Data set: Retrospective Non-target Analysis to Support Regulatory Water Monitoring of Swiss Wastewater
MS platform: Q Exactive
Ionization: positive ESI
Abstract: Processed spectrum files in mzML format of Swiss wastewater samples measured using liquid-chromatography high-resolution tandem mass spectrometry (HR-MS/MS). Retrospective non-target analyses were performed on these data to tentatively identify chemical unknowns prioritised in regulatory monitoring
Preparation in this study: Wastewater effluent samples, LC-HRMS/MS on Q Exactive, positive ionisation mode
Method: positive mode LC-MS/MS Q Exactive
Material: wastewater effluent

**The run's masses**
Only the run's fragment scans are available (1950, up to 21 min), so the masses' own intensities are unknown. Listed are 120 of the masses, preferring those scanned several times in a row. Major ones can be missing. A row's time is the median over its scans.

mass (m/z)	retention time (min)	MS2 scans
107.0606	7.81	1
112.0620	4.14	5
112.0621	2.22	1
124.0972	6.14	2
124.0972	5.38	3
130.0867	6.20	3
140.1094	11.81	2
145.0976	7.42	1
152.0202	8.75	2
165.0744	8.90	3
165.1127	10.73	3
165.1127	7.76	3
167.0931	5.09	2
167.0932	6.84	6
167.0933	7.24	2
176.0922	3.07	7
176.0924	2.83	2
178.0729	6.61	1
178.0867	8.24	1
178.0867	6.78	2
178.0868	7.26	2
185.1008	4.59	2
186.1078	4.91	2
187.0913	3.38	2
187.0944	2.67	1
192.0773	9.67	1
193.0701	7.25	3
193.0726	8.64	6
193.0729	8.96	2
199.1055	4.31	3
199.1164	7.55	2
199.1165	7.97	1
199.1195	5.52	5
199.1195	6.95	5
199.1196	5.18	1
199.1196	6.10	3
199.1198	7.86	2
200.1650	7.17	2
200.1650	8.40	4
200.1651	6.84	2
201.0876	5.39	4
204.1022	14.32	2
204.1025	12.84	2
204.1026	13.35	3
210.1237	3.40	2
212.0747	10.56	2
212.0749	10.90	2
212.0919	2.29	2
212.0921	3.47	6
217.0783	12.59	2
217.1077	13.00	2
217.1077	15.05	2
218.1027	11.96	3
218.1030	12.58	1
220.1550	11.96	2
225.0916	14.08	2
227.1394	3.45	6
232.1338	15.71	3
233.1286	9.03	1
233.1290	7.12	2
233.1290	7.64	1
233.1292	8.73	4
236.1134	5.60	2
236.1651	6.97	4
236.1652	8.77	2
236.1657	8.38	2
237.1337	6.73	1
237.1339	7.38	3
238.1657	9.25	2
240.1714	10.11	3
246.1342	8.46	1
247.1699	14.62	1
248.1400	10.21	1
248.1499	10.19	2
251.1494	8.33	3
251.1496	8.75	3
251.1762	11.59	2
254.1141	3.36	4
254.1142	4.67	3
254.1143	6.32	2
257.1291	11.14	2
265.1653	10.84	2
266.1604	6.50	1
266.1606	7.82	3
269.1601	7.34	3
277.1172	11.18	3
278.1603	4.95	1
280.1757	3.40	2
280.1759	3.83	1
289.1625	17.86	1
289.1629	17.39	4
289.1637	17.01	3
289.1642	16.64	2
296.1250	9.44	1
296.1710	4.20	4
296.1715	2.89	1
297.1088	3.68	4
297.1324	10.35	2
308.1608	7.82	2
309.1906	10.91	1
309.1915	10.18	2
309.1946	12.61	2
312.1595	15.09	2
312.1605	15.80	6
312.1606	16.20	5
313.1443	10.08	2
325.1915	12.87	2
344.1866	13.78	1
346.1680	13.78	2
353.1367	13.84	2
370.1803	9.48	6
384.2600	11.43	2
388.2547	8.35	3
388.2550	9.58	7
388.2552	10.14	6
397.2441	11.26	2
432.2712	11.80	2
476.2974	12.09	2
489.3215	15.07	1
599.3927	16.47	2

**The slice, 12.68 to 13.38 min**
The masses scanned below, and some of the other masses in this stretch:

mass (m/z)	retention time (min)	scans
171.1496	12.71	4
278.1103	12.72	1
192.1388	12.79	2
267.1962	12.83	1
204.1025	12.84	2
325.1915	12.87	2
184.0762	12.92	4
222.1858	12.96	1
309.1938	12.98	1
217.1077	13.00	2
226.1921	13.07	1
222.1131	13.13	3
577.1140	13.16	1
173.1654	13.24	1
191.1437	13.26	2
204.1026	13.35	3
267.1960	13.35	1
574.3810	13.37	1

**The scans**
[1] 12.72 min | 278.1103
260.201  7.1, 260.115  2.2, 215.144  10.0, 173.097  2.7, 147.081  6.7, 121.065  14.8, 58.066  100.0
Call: Fragments with one fitting formula: 121.065 C8H9O+, 58.066 C3H8N+.

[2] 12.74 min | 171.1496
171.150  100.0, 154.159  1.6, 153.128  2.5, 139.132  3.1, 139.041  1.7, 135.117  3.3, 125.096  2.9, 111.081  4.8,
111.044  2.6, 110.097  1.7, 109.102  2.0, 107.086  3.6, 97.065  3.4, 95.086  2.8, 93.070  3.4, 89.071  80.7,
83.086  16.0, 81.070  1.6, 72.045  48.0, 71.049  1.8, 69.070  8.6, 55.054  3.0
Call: [M+H]+ of C9H18N2O; best candidate, uncertain: 3-Cyclohexyl-1,1-dimethylurea, CN(C)C(=O)NC1CCCCC1. Estimated probability 0.64.
Structure candidates for C9H18N2O [M+H]+, most likely first:
- 3-Cyclohexyl-1,1-dimethylurea, CN(C)C(=O)NC1CCCCC1: 0.64
- not listed: 0.36
Peaks:
- 171.150 precursor
- 111.081 C7H11O+
- 107.086 C8H11+
- 97.065 C6H9O+
- 93.070 C7H9+
- 89.071 C3H9N2O+
- 83.086 C6H11+
- 72.045 C3H6NO+
- 69.070 C5H9+

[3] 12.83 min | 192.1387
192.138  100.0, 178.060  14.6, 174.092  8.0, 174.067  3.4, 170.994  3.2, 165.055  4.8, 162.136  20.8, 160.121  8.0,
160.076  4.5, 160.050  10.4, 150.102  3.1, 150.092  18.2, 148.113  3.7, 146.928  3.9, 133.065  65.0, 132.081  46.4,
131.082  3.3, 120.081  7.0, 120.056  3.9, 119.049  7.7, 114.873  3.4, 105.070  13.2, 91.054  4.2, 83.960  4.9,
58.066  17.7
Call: Composition C12H18NO+; not identified further. Estimated probability 1.00.
Peaks:
- 192.138 precursor
- 150.092 C9H12NO+
- 148.113 C10H14N+
- 133.065 C9H9O+
- 132.081 C9H10N+
- 120.081 C8H10N+
- 119.049 C8H7O+
- 105.070 C8H9+
- 91.054 C7H7+
- 58.066 C3H8N+

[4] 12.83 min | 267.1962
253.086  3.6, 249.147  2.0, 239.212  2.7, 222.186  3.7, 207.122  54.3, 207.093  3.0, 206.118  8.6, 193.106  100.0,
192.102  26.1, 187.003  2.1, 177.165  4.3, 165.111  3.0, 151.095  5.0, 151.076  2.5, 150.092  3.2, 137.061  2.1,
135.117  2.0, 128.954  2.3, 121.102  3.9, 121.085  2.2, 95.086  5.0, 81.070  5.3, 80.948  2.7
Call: Tentative composition C16H27O3+. The call may need more than this one scan. Some main peaks are unassigned, so the spectrum may be mixed.

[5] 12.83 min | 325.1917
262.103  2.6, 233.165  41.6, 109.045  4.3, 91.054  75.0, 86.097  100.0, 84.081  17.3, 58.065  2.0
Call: Composition C20H25N2O2+; not identified further. Estimated probability 0.99.
Peaks:
- 233.165 C14H21N2O+
- 91.054 C7H7+
- 86.097 C5H12N+
- 84.081 C5H10N+

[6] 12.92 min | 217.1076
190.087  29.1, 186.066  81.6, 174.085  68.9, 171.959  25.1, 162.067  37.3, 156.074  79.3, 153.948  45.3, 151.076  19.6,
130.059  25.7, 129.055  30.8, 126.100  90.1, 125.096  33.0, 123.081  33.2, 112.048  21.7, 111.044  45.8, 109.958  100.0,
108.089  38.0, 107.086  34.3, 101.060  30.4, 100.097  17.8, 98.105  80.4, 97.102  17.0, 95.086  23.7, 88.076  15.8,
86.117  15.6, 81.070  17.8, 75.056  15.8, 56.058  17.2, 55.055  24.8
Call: Tentative composition C10H17O5+. The call may need more than this one scan. Some main peaks are unassigned, so the spectrum may be mixed.

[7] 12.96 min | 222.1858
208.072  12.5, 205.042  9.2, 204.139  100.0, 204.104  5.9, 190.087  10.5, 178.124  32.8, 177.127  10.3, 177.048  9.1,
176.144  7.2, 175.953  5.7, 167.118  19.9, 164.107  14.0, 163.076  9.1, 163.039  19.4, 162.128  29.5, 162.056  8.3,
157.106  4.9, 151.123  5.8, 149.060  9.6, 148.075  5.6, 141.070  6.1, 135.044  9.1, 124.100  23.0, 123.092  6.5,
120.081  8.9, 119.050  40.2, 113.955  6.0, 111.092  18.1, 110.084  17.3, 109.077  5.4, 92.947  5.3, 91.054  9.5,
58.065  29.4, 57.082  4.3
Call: Tentative composition C14H24NO+.

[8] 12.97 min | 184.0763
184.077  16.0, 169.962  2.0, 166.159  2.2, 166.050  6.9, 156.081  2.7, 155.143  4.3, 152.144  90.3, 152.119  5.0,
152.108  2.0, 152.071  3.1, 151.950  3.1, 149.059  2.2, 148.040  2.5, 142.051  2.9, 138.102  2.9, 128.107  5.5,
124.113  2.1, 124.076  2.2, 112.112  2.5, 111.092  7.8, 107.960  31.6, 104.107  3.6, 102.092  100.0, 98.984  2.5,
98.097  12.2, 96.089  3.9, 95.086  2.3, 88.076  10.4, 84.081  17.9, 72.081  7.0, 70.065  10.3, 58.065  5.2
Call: Tentative composition C12H10NO+. The call may need more than this one scan. Some main peaks are unassigned, so the spectrum may be mixed.

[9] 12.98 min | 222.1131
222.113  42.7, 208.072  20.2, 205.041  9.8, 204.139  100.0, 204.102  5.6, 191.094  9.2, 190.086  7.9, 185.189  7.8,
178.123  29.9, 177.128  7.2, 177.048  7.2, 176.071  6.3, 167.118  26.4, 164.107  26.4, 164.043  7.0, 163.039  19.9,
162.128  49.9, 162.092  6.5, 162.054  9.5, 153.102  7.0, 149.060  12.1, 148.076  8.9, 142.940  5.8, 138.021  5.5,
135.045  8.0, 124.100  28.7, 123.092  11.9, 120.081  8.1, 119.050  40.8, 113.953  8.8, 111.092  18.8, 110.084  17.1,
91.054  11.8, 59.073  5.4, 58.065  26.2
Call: Likely formula C12H15NO3 ([M+H]+, ion C12H16NO3+).

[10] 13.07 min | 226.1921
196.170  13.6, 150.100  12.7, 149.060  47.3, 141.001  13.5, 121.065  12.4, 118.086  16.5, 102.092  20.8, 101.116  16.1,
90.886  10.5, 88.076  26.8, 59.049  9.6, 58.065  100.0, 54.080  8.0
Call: Tentative composition C12H24N3O+. Estimated probability 0.55.
Peaks:
- 121.065 C8H9O+
- 102.092 C5H12NO+
- 88.076 C4H10NO+
- 59.049 C3H7O+
- 58.065 C3H8N+

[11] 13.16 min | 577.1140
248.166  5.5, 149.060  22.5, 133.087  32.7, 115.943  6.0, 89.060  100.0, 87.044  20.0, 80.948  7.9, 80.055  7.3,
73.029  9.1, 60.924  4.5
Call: Fragments with one fitting formula: 133.087 C6H13O3+, 89.060 C4H9O2+, 87.044 C4H7O2+, 73.029 C3H5O2+. Often a marker: 133.087 (polyethylene glycol unit), 89.060 (polyethylene glycol unit); isomers are possible. Tentative formulas, best first: C33H21O10+ 0.45.

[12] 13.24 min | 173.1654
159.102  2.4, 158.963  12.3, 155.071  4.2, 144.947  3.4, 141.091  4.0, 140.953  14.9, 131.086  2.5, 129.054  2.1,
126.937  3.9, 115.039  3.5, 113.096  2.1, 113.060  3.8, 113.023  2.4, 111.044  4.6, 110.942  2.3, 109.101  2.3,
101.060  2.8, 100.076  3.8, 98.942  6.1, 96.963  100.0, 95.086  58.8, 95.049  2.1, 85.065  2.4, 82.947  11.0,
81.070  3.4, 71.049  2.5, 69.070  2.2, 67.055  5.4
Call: Likely formula C9H20N2O ([M+H]+, ion C9H21N2O+).

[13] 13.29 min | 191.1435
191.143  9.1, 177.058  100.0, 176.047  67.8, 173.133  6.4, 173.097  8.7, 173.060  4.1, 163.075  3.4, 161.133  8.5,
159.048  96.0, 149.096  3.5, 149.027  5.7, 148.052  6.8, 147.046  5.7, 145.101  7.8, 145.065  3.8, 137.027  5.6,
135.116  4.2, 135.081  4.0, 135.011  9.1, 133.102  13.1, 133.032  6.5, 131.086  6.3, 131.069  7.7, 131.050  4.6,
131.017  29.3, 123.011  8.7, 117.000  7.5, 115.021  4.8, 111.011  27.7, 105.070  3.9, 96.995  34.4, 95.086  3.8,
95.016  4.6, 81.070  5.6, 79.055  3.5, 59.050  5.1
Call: Tentative composition C13H19O+.

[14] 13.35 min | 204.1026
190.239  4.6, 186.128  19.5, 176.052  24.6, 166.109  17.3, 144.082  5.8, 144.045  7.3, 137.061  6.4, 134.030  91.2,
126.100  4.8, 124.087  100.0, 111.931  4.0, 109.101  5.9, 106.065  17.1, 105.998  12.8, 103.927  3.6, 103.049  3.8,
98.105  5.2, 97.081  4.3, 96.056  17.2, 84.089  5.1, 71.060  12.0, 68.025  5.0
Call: Composition C12H14NO2+; not identified further. A better scan would help confirm this.

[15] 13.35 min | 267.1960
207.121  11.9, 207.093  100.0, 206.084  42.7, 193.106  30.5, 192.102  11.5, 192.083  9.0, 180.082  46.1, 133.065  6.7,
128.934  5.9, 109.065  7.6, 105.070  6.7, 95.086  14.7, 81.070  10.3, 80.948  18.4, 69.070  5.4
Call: Tentative composition C16H27O3+. The call may need more than this one scan. Some main peaks are unassigned, so the spectrum may be mixed.

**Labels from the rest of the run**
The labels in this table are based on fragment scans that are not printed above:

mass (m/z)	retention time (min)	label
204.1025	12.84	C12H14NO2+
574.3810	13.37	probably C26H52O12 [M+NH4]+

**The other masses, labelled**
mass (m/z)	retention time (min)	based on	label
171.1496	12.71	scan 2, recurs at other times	tentatively 3-Cyclohexyl-1,1-dimethylurea, C9H18N2O [M+H]+ (perhaps background, or a peak's tail)
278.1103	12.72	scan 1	not assigned
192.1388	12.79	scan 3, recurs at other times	C12H18NO+ (perhaps background, or a peak's tail)
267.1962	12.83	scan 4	tentatively C16H27O3+ (the spectrum may be mixed)
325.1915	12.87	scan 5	C20H25N2O2+
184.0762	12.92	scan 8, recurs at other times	tentatively C12H10NO+ (the spectrum may be mixed) (perhaps background, or a peak's tail)
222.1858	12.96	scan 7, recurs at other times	tentatively C14H24NO+ (perhaps background, or a peak's tail)
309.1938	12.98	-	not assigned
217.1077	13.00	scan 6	tentatively C10H17O5+ (the spectrum may be mixed)
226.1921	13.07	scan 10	tentatively C12H24N3O+
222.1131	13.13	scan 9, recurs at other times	probably C12H15NO3 [M+H]+ (perhaps background, or a peak's tail)
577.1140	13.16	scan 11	not assigned
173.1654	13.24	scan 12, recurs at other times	probably C9H20N2O [M+H]+ (perhaps background, or a peak's tail)
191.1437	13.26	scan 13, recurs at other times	tentatively C13H19O+ (perhaps background, or a peak's tail)
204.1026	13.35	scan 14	probably C12H14NO2+
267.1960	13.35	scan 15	tentatively C16H27O3+ (the spectrum may be mixed)